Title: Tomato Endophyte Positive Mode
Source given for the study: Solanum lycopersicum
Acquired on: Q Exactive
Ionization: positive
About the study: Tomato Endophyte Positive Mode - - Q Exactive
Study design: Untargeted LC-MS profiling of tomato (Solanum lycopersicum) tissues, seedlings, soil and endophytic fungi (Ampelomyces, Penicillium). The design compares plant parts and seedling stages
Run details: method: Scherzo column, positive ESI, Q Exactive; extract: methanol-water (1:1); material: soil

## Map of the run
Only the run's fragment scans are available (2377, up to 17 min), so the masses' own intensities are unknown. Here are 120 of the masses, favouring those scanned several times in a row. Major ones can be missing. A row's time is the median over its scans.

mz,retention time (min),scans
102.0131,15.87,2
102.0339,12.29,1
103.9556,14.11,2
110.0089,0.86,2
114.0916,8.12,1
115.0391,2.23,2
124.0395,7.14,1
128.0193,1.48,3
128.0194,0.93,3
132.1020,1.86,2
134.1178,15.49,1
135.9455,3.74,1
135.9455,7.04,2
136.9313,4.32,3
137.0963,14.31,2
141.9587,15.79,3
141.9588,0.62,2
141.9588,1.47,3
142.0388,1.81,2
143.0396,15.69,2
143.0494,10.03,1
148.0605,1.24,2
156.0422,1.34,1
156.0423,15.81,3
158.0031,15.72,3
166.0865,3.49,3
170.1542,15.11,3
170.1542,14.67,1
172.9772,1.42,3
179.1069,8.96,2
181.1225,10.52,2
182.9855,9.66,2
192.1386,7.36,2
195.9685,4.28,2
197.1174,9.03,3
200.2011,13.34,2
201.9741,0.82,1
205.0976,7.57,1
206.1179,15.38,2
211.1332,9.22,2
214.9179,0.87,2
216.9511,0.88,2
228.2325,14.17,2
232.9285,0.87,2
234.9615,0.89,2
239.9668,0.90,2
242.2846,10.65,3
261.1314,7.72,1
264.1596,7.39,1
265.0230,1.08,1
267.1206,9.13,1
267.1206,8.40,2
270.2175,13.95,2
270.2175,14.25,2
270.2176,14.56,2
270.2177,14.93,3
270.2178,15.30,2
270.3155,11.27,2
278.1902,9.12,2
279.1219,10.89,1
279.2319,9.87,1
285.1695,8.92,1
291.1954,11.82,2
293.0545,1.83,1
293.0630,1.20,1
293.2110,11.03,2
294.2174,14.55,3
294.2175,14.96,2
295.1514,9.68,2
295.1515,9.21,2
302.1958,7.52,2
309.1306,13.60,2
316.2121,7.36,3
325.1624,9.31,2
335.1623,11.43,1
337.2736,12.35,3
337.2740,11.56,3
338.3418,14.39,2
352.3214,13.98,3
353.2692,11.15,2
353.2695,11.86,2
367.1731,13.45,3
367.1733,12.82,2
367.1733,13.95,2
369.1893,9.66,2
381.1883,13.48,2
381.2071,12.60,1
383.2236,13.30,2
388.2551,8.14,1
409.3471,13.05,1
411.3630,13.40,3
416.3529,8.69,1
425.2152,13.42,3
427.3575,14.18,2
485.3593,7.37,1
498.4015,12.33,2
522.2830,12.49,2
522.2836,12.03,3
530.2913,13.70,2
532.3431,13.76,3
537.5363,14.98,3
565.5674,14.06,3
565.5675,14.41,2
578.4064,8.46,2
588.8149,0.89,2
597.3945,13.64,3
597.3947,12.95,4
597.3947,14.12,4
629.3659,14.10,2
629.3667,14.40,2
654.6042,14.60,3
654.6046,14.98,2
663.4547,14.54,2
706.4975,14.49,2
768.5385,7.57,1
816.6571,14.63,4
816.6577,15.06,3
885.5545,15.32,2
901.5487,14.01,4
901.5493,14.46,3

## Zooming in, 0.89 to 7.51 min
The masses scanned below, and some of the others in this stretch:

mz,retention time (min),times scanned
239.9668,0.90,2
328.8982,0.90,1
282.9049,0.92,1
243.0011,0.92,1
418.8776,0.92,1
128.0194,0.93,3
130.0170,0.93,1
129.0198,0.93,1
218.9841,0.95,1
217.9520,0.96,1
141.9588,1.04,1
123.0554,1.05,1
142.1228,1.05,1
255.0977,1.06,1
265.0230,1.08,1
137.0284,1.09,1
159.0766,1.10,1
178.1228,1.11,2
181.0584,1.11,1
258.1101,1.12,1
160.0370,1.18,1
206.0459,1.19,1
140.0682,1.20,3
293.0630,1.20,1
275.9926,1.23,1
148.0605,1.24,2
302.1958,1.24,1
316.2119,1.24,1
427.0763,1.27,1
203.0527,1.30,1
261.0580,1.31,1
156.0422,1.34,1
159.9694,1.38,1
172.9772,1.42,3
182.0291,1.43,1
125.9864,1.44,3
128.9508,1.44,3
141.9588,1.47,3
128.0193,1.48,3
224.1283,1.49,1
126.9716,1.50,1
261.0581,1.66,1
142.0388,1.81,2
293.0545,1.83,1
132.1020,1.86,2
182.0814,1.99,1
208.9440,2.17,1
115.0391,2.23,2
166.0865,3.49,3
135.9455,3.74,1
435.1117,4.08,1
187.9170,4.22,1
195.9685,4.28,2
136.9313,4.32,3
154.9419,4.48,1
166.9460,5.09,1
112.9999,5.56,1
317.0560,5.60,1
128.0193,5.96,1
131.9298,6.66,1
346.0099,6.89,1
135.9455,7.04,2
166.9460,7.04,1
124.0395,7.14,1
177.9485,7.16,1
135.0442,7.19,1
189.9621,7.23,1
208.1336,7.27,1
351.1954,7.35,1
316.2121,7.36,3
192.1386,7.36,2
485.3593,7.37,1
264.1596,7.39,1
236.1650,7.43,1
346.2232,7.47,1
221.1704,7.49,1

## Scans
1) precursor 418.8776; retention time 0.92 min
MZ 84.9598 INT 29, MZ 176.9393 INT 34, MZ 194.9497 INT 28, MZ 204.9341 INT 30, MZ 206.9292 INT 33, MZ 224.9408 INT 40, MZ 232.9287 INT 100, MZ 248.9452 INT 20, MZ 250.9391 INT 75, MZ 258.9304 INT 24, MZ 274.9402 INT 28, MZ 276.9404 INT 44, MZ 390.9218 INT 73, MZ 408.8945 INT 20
Likely inorganic or metal-containing ion.

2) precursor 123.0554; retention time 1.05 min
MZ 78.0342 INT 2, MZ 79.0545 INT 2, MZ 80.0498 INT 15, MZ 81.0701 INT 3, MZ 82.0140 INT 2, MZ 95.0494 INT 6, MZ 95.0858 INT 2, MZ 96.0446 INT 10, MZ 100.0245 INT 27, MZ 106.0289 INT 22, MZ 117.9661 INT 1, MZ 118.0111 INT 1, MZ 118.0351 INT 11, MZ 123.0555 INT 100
Composition C6H7N2O+; not identified further.
Peaks:
  78.0342 C5H4N+
  80.0498 C5H6N+
  96.0446 C5H6NO+
  106.0289 C6H4NO+
  123.0555 precursor

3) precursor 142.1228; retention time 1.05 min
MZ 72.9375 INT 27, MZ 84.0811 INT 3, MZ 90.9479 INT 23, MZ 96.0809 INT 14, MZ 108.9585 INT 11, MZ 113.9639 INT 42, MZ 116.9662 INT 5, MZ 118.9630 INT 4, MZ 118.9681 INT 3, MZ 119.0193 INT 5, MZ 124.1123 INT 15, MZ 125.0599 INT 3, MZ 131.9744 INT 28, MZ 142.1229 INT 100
Ion formula probably C8H16NO+.

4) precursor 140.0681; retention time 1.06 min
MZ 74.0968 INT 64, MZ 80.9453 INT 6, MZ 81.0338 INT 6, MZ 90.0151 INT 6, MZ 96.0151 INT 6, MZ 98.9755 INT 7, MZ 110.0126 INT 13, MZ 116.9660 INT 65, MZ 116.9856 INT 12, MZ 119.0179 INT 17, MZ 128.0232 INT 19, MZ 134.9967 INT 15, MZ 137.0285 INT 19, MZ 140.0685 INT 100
Likely inorganic or metal-containing ion. A better scan would help confirm this.

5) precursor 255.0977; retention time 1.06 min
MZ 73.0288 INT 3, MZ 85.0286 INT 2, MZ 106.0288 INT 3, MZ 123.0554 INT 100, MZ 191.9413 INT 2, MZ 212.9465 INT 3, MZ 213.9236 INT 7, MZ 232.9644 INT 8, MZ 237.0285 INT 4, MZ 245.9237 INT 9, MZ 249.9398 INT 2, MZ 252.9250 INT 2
Ion formula probably C11H15N2O5+. Another ion of the same compound would help confirm this.
Peaks:
  123.0554 C6H7N2O+

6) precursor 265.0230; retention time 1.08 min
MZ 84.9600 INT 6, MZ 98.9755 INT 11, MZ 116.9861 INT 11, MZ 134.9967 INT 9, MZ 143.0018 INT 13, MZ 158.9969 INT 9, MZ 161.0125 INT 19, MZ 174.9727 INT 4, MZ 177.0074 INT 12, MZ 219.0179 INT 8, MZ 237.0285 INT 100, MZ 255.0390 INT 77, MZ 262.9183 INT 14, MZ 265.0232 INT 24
Likely calcium adduct ion: CaC7H13O8+.

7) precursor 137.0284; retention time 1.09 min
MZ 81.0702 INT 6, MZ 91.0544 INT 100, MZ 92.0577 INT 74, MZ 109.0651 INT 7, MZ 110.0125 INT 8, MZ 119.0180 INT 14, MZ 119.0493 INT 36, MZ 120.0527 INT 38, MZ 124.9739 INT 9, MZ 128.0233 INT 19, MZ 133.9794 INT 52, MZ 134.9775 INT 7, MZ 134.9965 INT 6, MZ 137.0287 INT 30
Mass differences fit H2O to 119.0180. By mass alone: 91.0544 C7H7+. Possible markers: 91.0544 (benzyl or tropylium).

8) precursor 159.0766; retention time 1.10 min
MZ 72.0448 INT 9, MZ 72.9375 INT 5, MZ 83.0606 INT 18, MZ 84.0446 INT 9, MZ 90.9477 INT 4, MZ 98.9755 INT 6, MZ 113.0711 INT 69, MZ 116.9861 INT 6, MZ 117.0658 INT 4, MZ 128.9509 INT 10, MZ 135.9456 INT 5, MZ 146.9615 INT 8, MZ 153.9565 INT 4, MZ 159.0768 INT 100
[M+H]+ of C6H10N2O3; best candidate, uncertain: 5-hydroxyectoine, CC1=NC(C(=O)O)C(O)CN1.
Ranked candidates for C6H10N2O3 [M+H]+:
  5-hydroxyectoine, CC1=NC(C(=O)O)C(O)CN1: 59%
  7-oxo-1,4-diazepane-2-carboxylic acid, O=C1CCNCC(C(=O)O)N1: 3%
  something else: 38%
Peaks:
  72.0448 C3H6NO+
  83.0606 C4H7N2+
  84.0446 C4H6NO+
  113.0711 C5H9N2O+
  117.0658 C4H9N2O2+
  159.0768 precursor

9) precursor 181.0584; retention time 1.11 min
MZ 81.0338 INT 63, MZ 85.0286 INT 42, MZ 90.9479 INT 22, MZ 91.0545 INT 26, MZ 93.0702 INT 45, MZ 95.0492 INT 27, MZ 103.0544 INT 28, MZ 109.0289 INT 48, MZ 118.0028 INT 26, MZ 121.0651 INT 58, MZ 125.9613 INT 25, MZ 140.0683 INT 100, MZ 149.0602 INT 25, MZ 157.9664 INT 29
Elutes with scan 8, and the two masses fit one molecule, C6H10N2O3, as [M+H]+ there and [M+Na]+ here. That would make the ion C6H10N2NaO3+.

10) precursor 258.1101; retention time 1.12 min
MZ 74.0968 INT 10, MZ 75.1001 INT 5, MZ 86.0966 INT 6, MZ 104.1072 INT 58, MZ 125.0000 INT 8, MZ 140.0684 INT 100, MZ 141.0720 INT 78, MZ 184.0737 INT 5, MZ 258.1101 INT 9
Composition C8H21NO6P+; not identified further. Much of the strong signal is not assigned to this ion.

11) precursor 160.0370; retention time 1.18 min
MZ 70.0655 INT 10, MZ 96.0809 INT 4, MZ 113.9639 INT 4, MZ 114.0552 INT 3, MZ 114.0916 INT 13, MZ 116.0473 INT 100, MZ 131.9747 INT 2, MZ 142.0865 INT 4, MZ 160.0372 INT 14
Likely formula C7H7NO2 ([M+Na]+, ion C7H7NNaO2+). A better scan would help confirm this.
Peaks:
  116.0473 C6H7NNa+
  160.0372 precursor

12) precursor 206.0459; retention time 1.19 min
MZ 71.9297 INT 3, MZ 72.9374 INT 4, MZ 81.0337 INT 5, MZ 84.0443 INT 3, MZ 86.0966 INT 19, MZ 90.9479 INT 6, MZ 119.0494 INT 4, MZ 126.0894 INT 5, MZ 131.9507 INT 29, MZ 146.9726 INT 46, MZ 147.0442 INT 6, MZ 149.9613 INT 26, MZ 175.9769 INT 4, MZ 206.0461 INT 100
[M+Na]+ of C5H13NO4S; best candidate, uncertain: choline sulfate, C[N+](C)(C)CCOS(=O)(=O)[O-]. A better scan would help confirm this.
Ranked candidates for C5H13NO4S [M+Na]+:
  choline sulfate, C[N+](C)(C)CCOS(=O)(=O)[O-]: 57%
  something else: 43%
Peaks:
  81.0337 C5H5O+
  84.0443 C4H6NO+
  86.0966 C5H12N+
  126.0894 C5H13NNaO+
  146.9726 C2H4NaO4S+
  206.0461 precursor

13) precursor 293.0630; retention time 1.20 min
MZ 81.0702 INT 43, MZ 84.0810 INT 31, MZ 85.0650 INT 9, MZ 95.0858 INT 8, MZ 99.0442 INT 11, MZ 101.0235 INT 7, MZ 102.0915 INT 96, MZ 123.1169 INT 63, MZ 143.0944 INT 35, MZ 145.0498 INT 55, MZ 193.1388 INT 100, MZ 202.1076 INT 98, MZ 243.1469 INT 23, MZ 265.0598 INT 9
By mass alone: 101.0235 C4H5O3+, 99.0442 C5H7O2+, 95.0858 C7H11+, 85.0650 C5H9O+, 84.0810 C5H10N+, 81.0702 C6H9+. Possible markers: 84.0810 (lysine or pipecolate immonium).

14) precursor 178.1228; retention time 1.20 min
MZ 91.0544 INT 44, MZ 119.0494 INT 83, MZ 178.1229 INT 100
Composition C11H16NO+; not identified further.
Ranked candidates for C11H16NO [M]+:
  trimethyl(phenacyl)azanium, C[N+](C)(C)CC(=O)c1ccccc1: 28%
  (2-formylphenyl)methyl-trimethylazanium, C[N+](C)(C)Cc1ccccc1C=O: 18%
  [(E)-2-(4-hydroxyphenyl)ethenyl]-trimethylazanium, C[N+](C)(C)C=Cc1ccc(O)cc1: 13%
  trimethyl-(4-methylbenzoyl)azanium, Cc1ccc(C(=O)[N+](C)(C)C)cc1: 5%
  something else: 36%
Peaks:
  91.0544 C7H7+
  119.0494 C8H7O+
  178.1229 precursor

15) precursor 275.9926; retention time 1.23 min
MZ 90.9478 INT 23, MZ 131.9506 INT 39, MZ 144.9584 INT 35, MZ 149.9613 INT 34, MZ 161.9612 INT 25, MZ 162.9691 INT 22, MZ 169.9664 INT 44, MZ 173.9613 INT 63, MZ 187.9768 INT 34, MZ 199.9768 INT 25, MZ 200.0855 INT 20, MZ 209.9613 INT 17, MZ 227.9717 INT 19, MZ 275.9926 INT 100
Likely inorganic or metal-containing ion.

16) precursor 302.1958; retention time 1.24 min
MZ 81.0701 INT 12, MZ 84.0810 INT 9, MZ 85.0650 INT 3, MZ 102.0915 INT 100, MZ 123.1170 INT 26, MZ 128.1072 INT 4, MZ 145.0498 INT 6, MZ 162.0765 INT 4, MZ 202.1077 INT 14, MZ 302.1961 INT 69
Tentatively CC1(C)CC(OC(=O)CCC(=O)O)CC(C)(C)N1CCO or a related isomer (C15H27NO5, [M+H]+).
Peaks:
  81.0701 C6H9+
  84.0810 C5H10N+
  102.0915 C5H12NO+
  123.1170 C9H15+
  145.0498 C6H9O4+
  202.1077 C9H16NO4+
  302.1961 precursor

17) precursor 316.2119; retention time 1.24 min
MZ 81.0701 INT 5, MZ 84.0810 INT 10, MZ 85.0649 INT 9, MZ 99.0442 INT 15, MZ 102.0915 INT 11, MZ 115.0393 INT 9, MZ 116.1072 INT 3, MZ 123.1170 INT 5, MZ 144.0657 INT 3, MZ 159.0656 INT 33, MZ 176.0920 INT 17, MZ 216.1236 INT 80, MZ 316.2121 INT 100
[M+H]+ of C16H29NO5; best candidate, uncertain: COC(=O)CCC(=O)OCCN1C(C)(C)CC(O)CC1(C)C.
Ranked candidates for C16H29NO5 [M+H]+:
  COC(=O)CCC(=O)OCCN1C(C)(C)CC(O)CC1(C)C: 66%
  C=C(CC(=O)OC)OOCCN1C(C)(C)CC(O)CC1(C)C: 6%
  COC(=O)CCC(=O)OCCN1C(C)(C)CCC(O)C1(C)C: 3%
  something else: 25%
Peaks:
  81.0701 C6H9+
  84.0810 C5H10N+
  85.0649 C5H9O+
  99.0442 C5H7O2+
  102.0915 C5H12NO+
  115.0393 C5H7O3+
  123.1170 C9H15+
  144.0657 C6H10NO3+
  159.0656 C7H11O4+
  176.0920 C7H14NO4+
  216.1236 C10H18NO4+
  316.2121 precursor

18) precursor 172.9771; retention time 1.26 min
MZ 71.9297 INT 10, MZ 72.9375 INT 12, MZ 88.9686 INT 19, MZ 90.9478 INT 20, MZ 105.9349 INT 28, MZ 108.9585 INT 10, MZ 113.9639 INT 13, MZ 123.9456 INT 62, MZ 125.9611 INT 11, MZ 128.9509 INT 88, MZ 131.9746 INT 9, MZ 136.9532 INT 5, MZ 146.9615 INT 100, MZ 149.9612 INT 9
Likely inorganic or metal-containing ion.

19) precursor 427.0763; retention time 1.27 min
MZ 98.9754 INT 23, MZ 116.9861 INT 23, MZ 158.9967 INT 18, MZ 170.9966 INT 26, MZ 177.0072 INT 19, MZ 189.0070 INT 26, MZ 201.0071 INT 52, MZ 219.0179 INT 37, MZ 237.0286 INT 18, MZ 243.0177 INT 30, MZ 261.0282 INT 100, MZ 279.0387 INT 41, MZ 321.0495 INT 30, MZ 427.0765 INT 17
Formula candidates: C11H25O13P2+, score 0.11.

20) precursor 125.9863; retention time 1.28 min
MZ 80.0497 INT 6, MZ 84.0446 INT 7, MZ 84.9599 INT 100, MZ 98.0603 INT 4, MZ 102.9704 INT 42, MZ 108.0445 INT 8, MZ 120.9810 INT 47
Likely calcium adduct ion: CaC3H4NO2+.

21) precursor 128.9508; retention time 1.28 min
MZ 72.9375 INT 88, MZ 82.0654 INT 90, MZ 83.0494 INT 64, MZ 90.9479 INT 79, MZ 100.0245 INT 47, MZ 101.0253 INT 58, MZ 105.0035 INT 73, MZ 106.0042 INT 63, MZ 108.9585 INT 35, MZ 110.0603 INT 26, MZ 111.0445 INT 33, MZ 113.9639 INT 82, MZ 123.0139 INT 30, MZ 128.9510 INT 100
Likely inorganic or metal-containing ion. A better scan would help confirm this.

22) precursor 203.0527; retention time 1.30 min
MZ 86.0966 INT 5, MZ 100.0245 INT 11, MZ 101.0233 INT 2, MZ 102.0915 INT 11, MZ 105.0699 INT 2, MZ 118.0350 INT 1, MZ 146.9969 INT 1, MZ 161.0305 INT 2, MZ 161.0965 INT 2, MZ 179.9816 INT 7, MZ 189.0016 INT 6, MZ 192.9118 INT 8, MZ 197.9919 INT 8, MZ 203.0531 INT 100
By mass alone: 105.0699 C8H9+.

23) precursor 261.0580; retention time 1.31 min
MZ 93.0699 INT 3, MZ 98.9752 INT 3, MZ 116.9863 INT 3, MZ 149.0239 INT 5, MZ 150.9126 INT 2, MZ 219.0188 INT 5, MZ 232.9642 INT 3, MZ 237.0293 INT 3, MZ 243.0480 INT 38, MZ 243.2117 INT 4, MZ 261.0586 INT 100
Likely formula C8H14O8 ([M+Na]+, ion C8H14NaO8+). A better scan would help confirm this.
Peaks:
  243.0480 C8H12NaO7+
  261.0586 precursor

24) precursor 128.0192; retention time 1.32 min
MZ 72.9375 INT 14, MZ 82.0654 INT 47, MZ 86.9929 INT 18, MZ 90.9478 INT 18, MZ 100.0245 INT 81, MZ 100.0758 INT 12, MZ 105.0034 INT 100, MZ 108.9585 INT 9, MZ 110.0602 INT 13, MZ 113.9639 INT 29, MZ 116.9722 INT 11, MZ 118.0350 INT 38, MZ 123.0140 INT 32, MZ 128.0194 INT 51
Likely magnesium adduct ion: MgC3H6NO3+.

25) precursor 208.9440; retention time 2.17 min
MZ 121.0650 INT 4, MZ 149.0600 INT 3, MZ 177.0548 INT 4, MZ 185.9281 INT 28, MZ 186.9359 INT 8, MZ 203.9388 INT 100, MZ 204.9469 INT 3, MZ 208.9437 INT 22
Likely inorganic or metal-containing ion.

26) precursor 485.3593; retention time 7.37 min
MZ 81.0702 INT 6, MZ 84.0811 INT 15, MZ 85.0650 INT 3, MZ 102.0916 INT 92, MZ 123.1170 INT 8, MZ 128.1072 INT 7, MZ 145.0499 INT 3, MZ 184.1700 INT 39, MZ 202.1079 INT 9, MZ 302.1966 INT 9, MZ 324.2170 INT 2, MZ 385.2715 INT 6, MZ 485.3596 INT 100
Likely formula C26H48N2O6 ([M+H]+, ion C26H49N2O6+).
Ranked candidates for C26H48N2O6 [M+H]+:
  CC1(C)CC(OC(=O)CCC(=O)OC2CC(C)(C)N(CCO)C(C)(C)C2)CC(C)(C)N1CCO: 49%
  CCON1C(C)(C)CC(OC(=O)CCC(=O)OC2CC(C)(C)N(OCC)C(C)(C)C2)CC1(C)C: 5%
  something else: 46%
Peaks:
  81.0702 C6H9+
  84.0811 C5H10N+
  102.0916 C5H12NO+
  123.1170 C9H15+
  128.1072 C7H14NO+
  184.1700 C11H22NO+
  202.1079 C9H16NO4+
  302.1966 C15H28NO5+
  385.2715 C20H37N2O5+
  485.3596 precursor

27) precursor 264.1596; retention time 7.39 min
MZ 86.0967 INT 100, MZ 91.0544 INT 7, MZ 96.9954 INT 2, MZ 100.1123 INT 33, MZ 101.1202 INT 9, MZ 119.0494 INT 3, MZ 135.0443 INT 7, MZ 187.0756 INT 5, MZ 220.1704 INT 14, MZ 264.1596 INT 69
Ion formula probably C15H22NO3+.
Peaks:
  86.0967 C5H12N+
  91.0544 C7H7+
  100.1123 C6H14N+
  135.0443 C8H7O2+
  187.0756 C12H11O2+
  220.1704 C14H22NO+
  264.1596 precursor

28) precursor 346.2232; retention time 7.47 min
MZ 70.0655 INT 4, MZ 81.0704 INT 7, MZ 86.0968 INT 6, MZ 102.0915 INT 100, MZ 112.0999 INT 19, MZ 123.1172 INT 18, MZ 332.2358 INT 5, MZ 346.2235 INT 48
Likely formula C17H31NO6 ([M+H]+, ion C17H32NO6+).
Ranked candidates for C17H31NO6 [M+H]+:
  CC1(C)CC(OC(=O)CCC(=O)OCCO)CC(C)(C)N1CCO (in silico): 16%
  CC1(C)CC(OCCOC(=O)CCC(=O)O)CC(C)(C)N1CCO (in silico): 5%
  something else: 79%
Peaks:
  81.0704 C6H9+
  86.0968 C5H12N+
  102.0915 C5H12NO+
  123.1172 C9H15+
  346.2235 precursor

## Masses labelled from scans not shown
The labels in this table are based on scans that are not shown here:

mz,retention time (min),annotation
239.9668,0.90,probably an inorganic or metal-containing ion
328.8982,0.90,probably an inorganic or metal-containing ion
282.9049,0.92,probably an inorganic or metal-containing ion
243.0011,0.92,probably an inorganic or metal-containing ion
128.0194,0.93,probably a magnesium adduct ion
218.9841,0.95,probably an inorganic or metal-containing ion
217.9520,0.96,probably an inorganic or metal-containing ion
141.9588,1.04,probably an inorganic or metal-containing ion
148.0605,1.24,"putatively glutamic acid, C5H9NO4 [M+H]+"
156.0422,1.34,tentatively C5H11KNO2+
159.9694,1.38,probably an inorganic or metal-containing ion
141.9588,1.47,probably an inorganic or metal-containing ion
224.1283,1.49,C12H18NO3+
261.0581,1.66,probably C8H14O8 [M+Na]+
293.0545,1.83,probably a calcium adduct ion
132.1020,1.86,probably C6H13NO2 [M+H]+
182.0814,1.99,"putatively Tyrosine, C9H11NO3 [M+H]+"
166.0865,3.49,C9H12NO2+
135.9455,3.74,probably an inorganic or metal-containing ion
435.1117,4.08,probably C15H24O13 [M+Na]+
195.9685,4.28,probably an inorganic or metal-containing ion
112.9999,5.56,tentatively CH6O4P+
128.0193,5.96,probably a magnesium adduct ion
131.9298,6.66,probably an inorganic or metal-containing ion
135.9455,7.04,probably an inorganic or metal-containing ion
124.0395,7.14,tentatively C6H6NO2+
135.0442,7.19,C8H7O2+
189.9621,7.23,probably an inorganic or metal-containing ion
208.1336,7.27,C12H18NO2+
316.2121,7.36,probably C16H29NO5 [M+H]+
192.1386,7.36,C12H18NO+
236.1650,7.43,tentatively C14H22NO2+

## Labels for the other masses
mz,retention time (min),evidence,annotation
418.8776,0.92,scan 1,probably an inorganic or metal-containing ion
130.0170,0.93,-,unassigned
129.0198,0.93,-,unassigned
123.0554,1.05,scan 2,C6H7N2O+
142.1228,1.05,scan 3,tentatively C8H16NO+
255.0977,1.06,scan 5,tentatively C11H15N2O5+
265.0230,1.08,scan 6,probably a calcium adduct ion
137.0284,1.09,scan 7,unassigned
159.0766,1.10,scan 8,"tentatively 5-hydroxyectoine, C6H10N2O3 [M+H]+"
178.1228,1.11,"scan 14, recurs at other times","C11H16NO+ (perhaps background, or a peak's tail)"
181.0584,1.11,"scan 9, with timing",probably [M+Na]+ of the molecule that gives 159.0766 (tentatively 5-hydroxyectoine)
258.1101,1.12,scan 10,probably C8H21NO6P+ (the spectrum may be mixed)
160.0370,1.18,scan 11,probably C7H7NO2 [M+Na]+
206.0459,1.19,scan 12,"tentatively choline sulfate, C5H13NO4S [M+Na]+"
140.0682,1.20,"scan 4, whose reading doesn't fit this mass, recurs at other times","unassigned (perhaps background, or a peak's tail)"
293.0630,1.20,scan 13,unassigned
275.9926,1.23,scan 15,probably an inorganic or metal-containing ion
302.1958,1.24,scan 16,"tentatively CC1(C)CC(OC(=O)CCC(=O)O)CC(C)(C)N1CCO or an isomer, C15H27NO5 [M+H]+, usually a lab contaminant"
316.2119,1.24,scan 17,"tentatively COC(=O)CCC(=O)OCCN1C(C)(C)CC(O)CC1(C)C, C16H29NO5 [M+H]+, usually a lab contaminant"
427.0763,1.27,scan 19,unassigned
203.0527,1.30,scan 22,unassigned
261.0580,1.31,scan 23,probably C8H14O8 [M+Na]+
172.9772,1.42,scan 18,probably an inorganic or metal-containing ion
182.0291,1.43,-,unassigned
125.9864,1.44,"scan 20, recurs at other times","probably a calcium adduct ion (perhaps background, or a peak's tail)"
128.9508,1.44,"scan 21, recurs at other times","probably an inorganic or metal-containing ion (perhaps background, or a peak's tail)"
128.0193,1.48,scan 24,probably a magnesium adduct ion
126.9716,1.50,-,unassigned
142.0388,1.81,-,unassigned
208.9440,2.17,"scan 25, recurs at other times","probably an inorganic or metal-containing ion (perhaps background, or a peak's tail)"
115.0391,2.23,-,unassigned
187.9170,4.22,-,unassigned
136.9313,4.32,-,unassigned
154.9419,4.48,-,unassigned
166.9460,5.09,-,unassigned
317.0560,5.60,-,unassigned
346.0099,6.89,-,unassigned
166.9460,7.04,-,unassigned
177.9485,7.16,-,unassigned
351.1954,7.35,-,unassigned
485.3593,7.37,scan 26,probably C26H48N2O6 [M+H]+
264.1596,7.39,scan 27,tentatively C15H22NO3+
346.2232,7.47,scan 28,probably C17H31NO6 [M+H]+
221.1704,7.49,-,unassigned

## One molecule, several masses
- At 1.10 min, 2 masses probably come from one molecule, tentatively 5-hydroxyectoine (C6H10N2O3): 159.0766 [M+H]+ and 181.0584 [M+Na]+.